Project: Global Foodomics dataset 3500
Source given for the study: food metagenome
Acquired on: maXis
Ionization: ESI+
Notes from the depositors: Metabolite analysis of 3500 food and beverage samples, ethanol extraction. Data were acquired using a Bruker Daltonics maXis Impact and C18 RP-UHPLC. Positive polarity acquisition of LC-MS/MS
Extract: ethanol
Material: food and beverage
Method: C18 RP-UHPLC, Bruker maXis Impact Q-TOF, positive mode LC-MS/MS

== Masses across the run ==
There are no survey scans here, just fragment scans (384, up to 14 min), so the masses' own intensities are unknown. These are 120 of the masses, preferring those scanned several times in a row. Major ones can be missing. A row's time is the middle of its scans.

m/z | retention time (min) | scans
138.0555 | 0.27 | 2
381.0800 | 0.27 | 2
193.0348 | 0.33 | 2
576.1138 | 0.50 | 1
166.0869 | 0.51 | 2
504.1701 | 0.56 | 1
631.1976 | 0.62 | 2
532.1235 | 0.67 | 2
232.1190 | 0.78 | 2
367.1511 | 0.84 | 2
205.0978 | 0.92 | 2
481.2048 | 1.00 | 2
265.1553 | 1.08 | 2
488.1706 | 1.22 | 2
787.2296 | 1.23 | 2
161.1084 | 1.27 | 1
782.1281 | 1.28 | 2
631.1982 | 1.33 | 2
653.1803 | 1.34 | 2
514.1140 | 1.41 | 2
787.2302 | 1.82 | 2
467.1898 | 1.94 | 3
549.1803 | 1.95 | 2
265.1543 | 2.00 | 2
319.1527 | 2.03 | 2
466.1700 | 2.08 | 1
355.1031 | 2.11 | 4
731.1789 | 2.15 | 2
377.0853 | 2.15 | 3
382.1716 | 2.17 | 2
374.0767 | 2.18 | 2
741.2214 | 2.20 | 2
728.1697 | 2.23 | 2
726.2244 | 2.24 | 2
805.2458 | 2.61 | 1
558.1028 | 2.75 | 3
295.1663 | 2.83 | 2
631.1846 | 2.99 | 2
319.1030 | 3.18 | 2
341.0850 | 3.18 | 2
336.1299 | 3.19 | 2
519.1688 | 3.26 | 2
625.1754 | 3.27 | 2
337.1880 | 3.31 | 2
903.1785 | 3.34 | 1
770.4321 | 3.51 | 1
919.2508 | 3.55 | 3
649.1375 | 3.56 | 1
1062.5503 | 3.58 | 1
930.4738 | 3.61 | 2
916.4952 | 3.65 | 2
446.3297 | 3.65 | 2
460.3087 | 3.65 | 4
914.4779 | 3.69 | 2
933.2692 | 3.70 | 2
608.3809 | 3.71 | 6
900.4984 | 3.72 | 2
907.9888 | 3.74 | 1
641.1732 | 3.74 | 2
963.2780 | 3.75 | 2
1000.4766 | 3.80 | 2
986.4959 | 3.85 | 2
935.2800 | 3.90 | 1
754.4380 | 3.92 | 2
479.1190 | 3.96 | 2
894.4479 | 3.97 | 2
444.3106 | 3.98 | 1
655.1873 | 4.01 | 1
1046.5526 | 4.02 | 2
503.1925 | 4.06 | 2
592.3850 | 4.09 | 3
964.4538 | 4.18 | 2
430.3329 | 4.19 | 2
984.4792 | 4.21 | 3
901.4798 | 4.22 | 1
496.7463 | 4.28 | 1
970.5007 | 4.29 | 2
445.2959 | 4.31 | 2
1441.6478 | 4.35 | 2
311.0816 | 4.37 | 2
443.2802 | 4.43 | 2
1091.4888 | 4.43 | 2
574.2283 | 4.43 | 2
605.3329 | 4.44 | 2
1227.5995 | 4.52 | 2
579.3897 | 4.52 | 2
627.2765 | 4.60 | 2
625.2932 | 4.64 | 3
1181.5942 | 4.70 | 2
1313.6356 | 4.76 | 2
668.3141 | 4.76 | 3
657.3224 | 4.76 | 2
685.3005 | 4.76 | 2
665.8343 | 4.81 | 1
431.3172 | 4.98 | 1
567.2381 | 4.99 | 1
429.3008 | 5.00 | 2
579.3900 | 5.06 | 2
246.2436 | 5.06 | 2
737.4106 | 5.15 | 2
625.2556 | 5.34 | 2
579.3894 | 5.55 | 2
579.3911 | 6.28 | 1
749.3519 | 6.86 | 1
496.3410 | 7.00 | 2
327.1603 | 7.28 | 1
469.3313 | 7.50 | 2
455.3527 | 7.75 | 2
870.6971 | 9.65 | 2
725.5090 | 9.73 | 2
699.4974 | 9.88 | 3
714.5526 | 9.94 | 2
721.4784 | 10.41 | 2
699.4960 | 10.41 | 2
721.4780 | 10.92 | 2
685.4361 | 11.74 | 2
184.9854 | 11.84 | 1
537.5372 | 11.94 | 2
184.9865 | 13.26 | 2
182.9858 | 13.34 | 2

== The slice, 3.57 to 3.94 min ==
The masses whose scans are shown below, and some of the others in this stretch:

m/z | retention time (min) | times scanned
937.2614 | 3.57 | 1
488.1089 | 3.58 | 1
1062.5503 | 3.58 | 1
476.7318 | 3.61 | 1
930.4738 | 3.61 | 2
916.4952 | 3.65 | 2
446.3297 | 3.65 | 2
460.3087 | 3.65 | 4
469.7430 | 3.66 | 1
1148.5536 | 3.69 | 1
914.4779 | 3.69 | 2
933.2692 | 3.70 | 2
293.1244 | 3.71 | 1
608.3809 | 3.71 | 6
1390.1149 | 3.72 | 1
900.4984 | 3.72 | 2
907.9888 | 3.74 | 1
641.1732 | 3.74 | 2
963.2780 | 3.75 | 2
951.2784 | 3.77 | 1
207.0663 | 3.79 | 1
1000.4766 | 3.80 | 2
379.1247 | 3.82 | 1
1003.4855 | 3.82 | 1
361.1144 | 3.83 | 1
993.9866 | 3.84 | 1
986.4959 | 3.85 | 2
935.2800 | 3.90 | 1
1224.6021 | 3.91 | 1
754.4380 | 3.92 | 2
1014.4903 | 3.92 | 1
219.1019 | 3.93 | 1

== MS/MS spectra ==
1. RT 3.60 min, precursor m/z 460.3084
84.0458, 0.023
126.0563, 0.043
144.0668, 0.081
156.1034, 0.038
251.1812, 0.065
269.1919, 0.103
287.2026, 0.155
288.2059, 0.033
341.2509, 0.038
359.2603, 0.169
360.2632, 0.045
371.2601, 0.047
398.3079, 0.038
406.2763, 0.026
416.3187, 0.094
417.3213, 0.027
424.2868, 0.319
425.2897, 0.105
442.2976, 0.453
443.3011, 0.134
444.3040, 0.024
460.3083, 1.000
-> Composition C27H42NO5+; not identified further.
Fragment ions:
  84.0458 C4H6NO+
  126.0563 C6H8NO2+
  144.0668 C6H10NO3+
  156.1034 C8H14NO2+
  251.1812 C19H23+
  269.1919 C19H25O+
  287.2026 C19H27O2+
  341.2509 C23H33O2+
  359.2603 C23H35O3+
  371.2601 C24H35O3+
  398.3079 C26H40NO2+
  406.2763 C27H36NO2+
  416.3187 C26H42NO3+
  424.2868 C27H38NO3+
  442.2976 C27H40NO4+
  460.3083 C27H42NO5+ (precursor)

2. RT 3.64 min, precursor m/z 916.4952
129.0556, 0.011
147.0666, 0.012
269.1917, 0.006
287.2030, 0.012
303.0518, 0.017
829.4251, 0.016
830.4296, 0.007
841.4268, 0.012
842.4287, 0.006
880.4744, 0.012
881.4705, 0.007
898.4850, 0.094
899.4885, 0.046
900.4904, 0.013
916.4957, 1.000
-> Losses from the precursor: H2O to 898.4850, 2 H2O to 880.4744. Low-mass fragments fit 129.0556 C6H9O3+.

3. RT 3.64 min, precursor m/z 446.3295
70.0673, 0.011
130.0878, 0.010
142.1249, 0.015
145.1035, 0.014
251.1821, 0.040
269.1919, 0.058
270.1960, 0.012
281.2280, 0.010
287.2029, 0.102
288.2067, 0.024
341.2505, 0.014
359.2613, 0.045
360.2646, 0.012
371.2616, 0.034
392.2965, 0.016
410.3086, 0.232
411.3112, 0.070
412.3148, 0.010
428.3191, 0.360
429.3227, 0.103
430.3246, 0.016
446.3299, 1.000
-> Tentative composition C27H44NO4+.
Fragment ions:
  269.1919 C19H25O+
  287.2029 C19H27O2+
  341.2505 C23H33O2+
  359.2613 C23H35O3+
  371.2616 C24H35O3+
  392.2965 C27H38NO+
  410.3086 C27H40NO2+
  428.3191 C27H42NO3+
  446.3299 C27H44NO4+ (precursor)

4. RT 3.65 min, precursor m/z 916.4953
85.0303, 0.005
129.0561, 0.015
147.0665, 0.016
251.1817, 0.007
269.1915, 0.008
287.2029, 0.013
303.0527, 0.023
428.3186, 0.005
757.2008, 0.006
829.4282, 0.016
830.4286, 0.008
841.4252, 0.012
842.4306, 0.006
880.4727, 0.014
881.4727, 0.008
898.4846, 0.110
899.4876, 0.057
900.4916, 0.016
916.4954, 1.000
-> Losses from the precursor: H2O to 898.4846, 2 H2O to 880.4727. Low-mass fragments fit 129.0561 C6H9O3+.

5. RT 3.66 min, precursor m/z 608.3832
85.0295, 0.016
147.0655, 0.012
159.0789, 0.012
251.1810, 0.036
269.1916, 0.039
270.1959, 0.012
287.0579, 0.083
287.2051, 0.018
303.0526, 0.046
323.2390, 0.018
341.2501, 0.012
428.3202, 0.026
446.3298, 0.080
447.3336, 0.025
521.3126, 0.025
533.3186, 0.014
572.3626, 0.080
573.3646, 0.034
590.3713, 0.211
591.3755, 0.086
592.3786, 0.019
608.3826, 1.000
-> Tentative composition C33H54NO9+.
Fragment ions:
  85.0295 C4H5O2+
  147.0655 C6H11O4+
  251.1810 C19H23+
  269.1916 C19H25O+
  287.0579 C15H11O6+
  303.0526 C15H11O7+
  323.2390 C23H31O+
  341.2501 C23H33O2+
  428.3202 C27H42NO3+
  446.3298 C27H44NO4+
  521.3126 C29H45O8+
  572.3626 C33H50NO7+
  590.3713 C33H52NO8+
  608.3826 C33H54NO9+ (precursor)

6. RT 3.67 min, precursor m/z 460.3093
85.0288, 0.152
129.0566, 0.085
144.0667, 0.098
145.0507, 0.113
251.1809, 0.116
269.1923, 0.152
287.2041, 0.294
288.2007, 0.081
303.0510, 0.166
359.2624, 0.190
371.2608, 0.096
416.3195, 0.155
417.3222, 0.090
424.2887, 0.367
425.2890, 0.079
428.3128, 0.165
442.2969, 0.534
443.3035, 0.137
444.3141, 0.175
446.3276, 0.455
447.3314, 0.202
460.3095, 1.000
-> Tentative composition C27H42NO5+. This scan alone may not settle the call.
Fragment ions:
  85.0288 C4H5O2+
  144.0667 C6H10NO3+
  145.0507 C6H9O4+
  251.1809 C19H23+
  269.1923 C19H25O+
  359.2624 C26H33N+•
  371.2608 C24H35O3+
  416.3195 C26H42NO3+
  424.2887 C27H38NO3+
  442.2969 C27H40NO4+
  443.3035 C27H41NO4+•
  460.3095 C27H42NO5+ (precursor)

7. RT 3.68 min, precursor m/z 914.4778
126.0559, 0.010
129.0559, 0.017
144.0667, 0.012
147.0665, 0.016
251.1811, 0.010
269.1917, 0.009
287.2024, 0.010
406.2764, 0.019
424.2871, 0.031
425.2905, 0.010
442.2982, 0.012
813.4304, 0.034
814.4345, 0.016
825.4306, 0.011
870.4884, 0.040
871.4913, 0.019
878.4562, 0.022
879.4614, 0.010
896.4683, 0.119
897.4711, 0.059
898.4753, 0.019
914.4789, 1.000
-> Losses from the precursor: H2O to 896.4683, 2 H2O to 878.4562, CO2 to 870.4884. Low-mass fragments fit 144.0667 C6H10NO3+, 129.0559 C6H9O3+, 126.0559 C6H8NO2+.

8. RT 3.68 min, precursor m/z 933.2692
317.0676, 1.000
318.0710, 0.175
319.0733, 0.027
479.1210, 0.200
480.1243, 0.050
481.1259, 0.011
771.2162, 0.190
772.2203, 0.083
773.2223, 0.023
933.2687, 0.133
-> [M]+, C43H49O23, COc1cc(-c2[o+]c3cc(O)cc(OC4OC(CO)C(O)C(O)C4O)c3cc2OC2OC(COC3OC(C)C(OC(=O)C=Cc4ccc(O)cc4)C(O)C3O)C(O)C(O)C2O)cc(O)c1O, Petunidin-3-coumaroyl rutinoside-5-glucoside [level 2] A positional isomer or stereoisomer could give the same spectrum. Belongs to Phenylpropanoids and polyketides > Flavonoids.
Fragment ions:
  317.0676 C16H13O7+
  479.1210 C22H23O12+
  771.2162 C37H39O18+
  933.2687 C43H49O23+ (precursor)

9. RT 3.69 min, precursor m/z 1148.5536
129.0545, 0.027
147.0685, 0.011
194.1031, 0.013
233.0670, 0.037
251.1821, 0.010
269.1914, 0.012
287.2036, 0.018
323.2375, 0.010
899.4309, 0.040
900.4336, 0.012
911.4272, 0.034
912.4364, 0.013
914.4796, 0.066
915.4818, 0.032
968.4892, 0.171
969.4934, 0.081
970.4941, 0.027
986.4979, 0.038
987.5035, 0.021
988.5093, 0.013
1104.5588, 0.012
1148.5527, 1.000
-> Losses from the precursor: C6H12O6 to 968.4892.

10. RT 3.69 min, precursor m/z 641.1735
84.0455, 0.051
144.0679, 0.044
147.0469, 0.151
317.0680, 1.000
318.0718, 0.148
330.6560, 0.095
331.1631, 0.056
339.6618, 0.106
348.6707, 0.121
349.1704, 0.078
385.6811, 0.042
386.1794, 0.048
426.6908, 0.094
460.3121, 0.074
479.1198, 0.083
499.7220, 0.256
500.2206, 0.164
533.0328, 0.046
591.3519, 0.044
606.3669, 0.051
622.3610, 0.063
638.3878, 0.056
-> Tentatively Isorhamnetin-3,7-di-O-glucoside, COc1cc(-c2oc3cc(OC4OC(CO)C(O)C(O)C4O)cc(O)c3c(=O)c2OC2OC(CO)C(O)C(O)C2O)ccc1O or a related isomer (C28H32O17, [M+H]+).
Fragment ions:
  317.0680 C16H13O7+
  479.1198 C22H23O12+

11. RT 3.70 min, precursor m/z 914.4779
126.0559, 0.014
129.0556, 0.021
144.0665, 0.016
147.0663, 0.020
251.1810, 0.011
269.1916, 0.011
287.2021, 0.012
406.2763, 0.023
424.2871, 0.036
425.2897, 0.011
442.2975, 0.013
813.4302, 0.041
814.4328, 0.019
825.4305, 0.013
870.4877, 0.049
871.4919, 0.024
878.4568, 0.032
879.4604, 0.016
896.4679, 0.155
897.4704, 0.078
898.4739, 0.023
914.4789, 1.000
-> Losses from the precursor: H2O to 896.4679, 2 H2O to 878.4568, CO2 to 870.4877. Low-mass fragments fit 144.0665 C6H10NO3+, 129.0556 C6H9O3+, 126.0559 C6H8NO2+.

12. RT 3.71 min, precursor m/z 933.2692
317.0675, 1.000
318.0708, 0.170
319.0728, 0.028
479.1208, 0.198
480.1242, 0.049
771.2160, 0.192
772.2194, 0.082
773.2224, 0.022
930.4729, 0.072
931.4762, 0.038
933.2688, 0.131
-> [M]+, C43H49O23, COc1cc(-c2[o+]c3cc(O)cc(OC4OC(CO)C(O)C(O)C4O)c3cc2OC2OC(COC3OC(C)C(OC(=O)C=Cc4ccc(O)cc4)C(O)C3O)C(O)C(O)C2O)cc(O)c1O, Petunidin-3-coumaroyl rutinoside-5-glucoside [level 2] Stereochemistry is not determined. Belongs to Phenylpropanoids and polyketides > Flavonoids.
Fragment ions:
  317.0675 C16H13O7+
  479.1208 C22H23O12+
  771.2160 C37H39O18+
  933.2688 C43H49O23+ (precursor)

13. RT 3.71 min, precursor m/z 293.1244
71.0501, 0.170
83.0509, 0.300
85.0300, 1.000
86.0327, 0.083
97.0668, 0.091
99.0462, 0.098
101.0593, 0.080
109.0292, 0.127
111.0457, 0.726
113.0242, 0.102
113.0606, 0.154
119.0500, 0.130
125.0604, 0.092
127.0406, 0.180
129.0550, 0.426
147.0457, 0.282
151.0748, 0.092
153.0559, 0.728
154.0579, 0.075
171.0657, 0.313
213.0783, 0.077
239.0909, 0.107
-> Losses from the precursor: C6H12O6 to 113.0606. Low-mass fragments fit 125.0604 C7H9O2+, 113.0606 C6H9O2+, 113.0242 C5H5O3+, 71.0501 C4H7O+.

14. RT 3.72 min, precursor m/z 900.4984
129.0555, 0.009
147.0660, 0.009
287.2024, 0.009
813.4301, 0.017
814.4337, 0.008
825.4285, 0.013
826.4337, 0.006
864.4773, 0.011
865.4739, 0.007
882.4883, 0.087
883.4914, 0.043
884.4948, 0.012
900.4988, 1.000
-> Losses from the precursor: H2O to 882.4883, 2 H2O to 864.4773. Low-mass fragments fit 129.0555 C6H9O3+.

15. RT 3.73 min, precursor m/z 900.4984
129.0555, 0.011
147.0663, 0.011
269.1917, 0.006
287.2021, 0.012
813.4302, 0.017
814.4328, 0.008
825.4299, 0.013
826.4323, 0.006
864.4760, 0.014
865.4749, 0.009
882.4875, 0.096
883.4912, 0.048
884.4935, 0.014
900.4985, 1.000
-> Losses from the precursor: H2O to 882.4875, 2 H2O to 864.4760. Low-mass fragments fit 129.0555 C6H9O3+.

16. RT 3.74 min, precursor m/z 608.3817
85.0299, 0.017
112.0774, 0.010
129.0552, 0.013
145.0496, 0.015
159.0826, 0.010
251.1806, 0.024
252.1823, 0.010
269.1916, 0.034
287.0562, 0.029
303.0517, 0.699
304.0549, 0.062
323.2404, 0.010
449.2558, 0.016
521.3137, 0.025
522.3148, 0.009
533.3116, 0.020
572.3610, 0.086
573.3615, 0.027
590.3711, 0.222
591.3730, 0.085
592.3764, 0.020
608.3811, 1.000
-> The ion is best explained as C33H54NO9+.
Fragment ions:
  269.1916 C19H25O+
  287.0562 C15H11O6+
  303.0517 C15H11O7+
  572.3610 C33H50NO7+
  590.3711 C33H52NO8+
  608.3811 C33H54NO9+ (precursor)

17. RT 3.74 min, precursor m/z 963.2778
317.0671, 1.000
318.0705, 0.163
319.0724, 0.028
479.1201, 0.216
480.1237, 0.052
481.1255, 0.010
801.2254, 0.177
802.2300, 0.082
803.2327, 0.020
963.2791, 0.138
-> Tentatively COc1cc(C=CC(=O)OC2C(C)OC(OCC3OC(Oc4cc5c(OC6OC(CO)C(O)C(O)C6O)cc(O)cc5[o+]c4-c4cc(O)c(O)c(OC)c4)C(O)C(O)C3O)C(O)C2O)ccc1O or a related isomer (C44H51O24, [M]+). Class: Flavonoids.
Possible structures for C44H51O24 [M]+ (probability):
  COc1cc(C=CC(=O)OC2C(C)OC(OCC3OC(Oc4cc5c(OC6OC(CO)C(O)C(O)C6O)cc(O)cc5[o+]c4-c4cc(O)c(O)c(OC)c4)C(O)C(O)C3O)C(O)C2O)ccc1O 33%
  COc1ccc(C=CC(=O)OC2C(C)OC(OCC3OC(Oc4cc5c(OC6OC(CO)C(O)C(O)C6O)cc(O)cc5[o+]c4-c4cc(O)c(O)c(OC)c4)C(O)C(O)C3O)C(O)C2O)cc1O 4%
  COc1cc(C=CC(=O)OC2C(O)C(C)OC(OC3C(CO)OC(Oc4cc5c(OC6OC(CO)C(O)C(O)C6O)cc(O)cc5[o+]c4-c4cc(O)c(O)c(OC)c4)C(O)C3O)C2O)ccc1O 4%
  something else 59%
Fragment ions:
  317.0671 C16H13O7+
  479.1201 C22H23O12+
  801.2254 C38H41O19+
  963.2791 C44H51O24+ (precursor)

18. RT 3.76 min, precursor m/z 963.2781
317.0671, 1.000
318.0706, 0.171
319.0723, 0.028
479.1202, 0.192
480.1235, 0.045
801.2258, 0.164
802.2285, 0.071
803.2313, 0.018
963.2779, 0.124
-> Tentatively COc1cc(C=CC(=O)OC2C(C)OC(OCC3OC(Oc4cc5c(OC6OC(CO)C(O)C(O)C6O)cc(O)cc5[o+]c4-c4cc(O)c(O)c(OC)c4)C(O)C(O)C3O)C(O)C2O)ccc1O or a related isomer (C44H51O24, [M]+). Class: Flavonoids.
Possible structures for C44H51O24 [M]+ (probability):
  COc1cc(C=CC(=O)OC2C(C)OC(OCC3OC(Oc4cc5c(OC6OC(CO)C(O)C(O)C6O)cc(O)cc5[o+]c4-c4cc(O)c(O)c(OC)c4)C(O)C(O)C3O)C(O)C2O)ccc1O 33%
  COc1ccc(C=CC(=O)OC2C(C)OC(OCC3OC(Oc4cc5c(OC6OC(CO)C(O)C(O)C6O)cc(O)cc5[o+]c4-c4cc(O)c(O)c(OC)c4)C(O)C(O)C3O)C(O)C2O)cc1O 4%
  COc1cc(C=CC(=O)OC2C(O)C(C)OC(OC3C(CO)OC(Oc4cc5c(OC6OC(CO)C(O)C(O)C6O)cc(O)cc5[o+]c4-c4cc(O)c(O)c(OC)c4)C(O)C3O)C2O)ccc1O 4%
  something else 59%
Fragment ions:
  317.0671 C16H13O7+
  479.1202 C22H23O12+
  801.2258 C38H41O19+
  963.2779 C44H51O24+ (precursor)

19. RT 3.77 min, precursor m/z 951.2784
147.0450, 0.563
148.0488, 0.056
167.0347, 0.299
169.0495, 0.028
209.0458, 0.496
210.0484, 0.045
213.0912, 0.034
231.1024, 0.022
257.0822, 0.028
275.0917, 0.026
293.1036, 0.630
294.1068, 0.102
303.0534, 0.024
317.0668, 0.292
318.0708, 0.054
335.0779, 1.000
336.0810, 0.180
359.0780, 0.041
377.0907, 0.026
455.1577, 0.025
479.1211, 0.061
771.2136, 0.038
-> Ion C43H51O24+, likely [M+H]+ of C43H50O24; structure open. Class: Flavonoids.
Fragment ions:
  147.0450 C9H7O2+
  167.0347 C8H7O4+
  209.0458 C10H9O5+
  293.1036 C15H17O6+
  317.0668 C16H13O7+
  335.0779 C16H15O8+
  359.0780 C18H15O8+
  479.1211 C22H23O12+

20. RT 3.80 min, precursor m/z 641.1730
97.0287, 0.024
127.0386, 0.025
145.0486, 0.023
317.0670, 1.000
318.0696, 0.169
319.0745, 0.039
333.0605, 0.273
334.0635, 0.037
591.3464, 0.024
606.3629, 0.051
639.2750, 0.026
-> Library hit: RH-Mpap; C28H32O17; [M+H]+; COc1cc(O)c2c(=O)c(OC3OC(CO)C(O)C(O)C3OC3OC(CO)C(O)C(O)C3O)c(-c3ccc(O)c(O)c3)oc2c1. The spectrum does not separate it from Isorhamnetin-3,7-di-O-glucoside (COc1cc(-c2oc3cc(OC4OC(CO)C(O)C(O)C4O)cc(O)c3c(=O)c2OC2OC(CO)C(O)C(O)C2O)ccc1O). (Phenylpropanoids and polyketides / Flavonoids).
Fragment ions:
  97.0287 C5H5O2+
  317.0670 C16H13O7+

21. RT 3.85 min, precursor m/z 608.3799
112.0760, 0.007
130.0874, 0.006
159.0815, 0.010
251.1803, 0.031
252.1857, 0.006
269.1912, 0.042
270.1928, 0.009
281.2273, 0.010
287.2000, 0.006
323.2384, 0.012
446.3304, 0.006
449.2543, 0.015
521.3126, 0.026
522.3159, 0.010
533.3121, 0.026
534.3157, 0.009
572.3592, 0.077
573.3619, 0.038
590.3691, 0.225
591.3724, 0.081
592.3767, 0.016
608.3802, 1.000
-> Tentative composition C33H54NO9+.
Fragment ions:
  159.0815 C11H11O+
  251.1803 C19H23+
  269.1912 C19H25O+
  281.2273 C21H29+
  323.2384 C23H31O+
  449.2543 C25H37O7+
  521.3126 C29H45O8+
  533.3121 C30H45O8+
  572.3592 C33H50NO7+
  590.3691 C33H52NO8+
  608.3802 C33H54NO9+ (precursor)

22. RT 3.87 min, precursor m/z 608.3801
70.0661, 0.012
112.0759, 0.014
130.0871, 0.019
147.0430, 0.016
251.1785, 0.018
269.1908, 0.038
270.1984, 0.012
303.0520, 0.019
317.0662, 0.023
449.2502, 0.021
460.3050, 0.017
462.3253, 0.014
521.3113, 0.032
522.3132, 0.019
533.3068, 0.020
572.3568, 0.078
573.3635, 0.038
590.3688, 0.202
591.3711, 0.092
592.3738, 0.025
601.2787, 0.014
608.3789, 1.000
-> Tentative composition C33H54NO9+.
Fragment ions:
  70.0661 C4H8N+
  112.0759 C6H10NO+
  130.0871 C6H12NO2+
  269.1908 C19H25O+
  303.0520 C15H11O7+
  317.0662 C16H13O7+
  462.3253 C27H44NO5+
  521.3113 C29H45O8+
  590.3688 C33H52NO8+
  608.3789 C33H54NO9+ (precursor)

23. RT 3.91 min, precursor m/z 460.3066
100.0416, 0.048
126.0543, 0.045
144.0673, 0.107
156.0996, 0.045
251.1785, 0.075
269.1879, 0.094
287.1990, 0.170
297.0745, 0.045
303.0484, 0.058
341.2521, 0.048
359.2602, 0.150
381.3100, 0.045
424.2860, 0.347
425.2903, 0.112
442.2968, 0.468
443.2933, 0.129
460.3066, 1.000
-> Formula candidates: C25H43NNaO5+, score 0.86; C24H44N3NaO2P+, score 0.08. The first would be C25H43NO5 as [M+Na]+. Under C25H43NNaO5+: assigned ions: 442.2968 C25H41NNaO4+, 359.2602 C23H35O3+, 287.1990 C17H28NaO2+, 269.1879 C17H26NaO+, 156.0996 C6H15NNaO2+. Losses from the precursor: H2O to 442.2968, 2 H2O to 424.2860.

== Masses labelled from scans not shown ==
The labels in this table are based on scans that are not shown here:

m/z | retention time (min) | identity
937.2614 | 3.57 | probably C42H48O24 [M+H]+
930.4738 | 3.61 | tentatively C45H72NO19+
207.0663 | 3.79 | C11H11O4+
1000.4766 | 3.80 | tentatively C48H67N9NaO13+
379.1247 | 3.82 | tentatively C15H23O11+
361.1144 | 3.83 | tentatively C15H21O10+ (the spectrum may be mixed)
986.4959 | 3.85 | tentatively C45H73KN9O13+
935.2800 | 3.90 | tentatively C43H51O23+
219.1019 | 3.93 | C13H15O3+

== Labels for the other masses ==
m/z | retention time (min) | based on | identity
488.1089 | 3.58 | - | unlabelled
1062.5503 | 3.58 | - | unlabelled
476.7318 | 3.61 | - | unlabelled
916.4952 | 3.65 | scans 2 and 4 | unlabelled
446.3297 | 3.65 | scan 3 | tentatively C27H44NO4+
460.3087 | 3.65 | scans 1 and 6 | C27H42NO5+
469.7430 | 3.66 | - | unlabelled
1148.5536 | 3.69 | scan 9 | unlabelled
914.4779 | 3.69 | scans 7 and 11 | unlabelled
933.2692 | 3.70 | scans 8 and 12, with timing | putatively Petunidin-3-coumaroyl rutinoside-5-glucoside or an isomer, C43H49O23 [M]+, though it may just be [M+H-H2O]+ of the molecule that gives 951.2784 (C43H50O24)
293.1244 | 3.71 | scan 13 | unlabelled
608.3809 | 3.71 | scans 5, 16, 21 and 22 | tentatively C33H54NO9+
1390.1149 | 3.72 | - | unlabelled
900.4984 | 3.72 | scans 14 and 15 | unlabelled
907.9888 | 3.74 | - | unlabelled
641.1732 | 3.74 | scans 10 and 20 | putatively RH-Mpap or an isomer, C28H32O17 [M+H]+
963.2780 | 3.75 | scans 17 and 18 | tentatively COc1cc(C=CC(=O)OC2C(C)OC(OCC3OC(Oc4cc5c(OC6OC(CO)C(O)C(O)C6O)cc(O)cc5[o+]c4-c4cc(O)c(O)c(OC)c4)C(O)C(O)C3O)C(O)C2O)ccc1O or an isomer, C44H51O24 [M]+
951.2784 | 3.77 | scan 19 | probably C43H50O24 [M+H]+
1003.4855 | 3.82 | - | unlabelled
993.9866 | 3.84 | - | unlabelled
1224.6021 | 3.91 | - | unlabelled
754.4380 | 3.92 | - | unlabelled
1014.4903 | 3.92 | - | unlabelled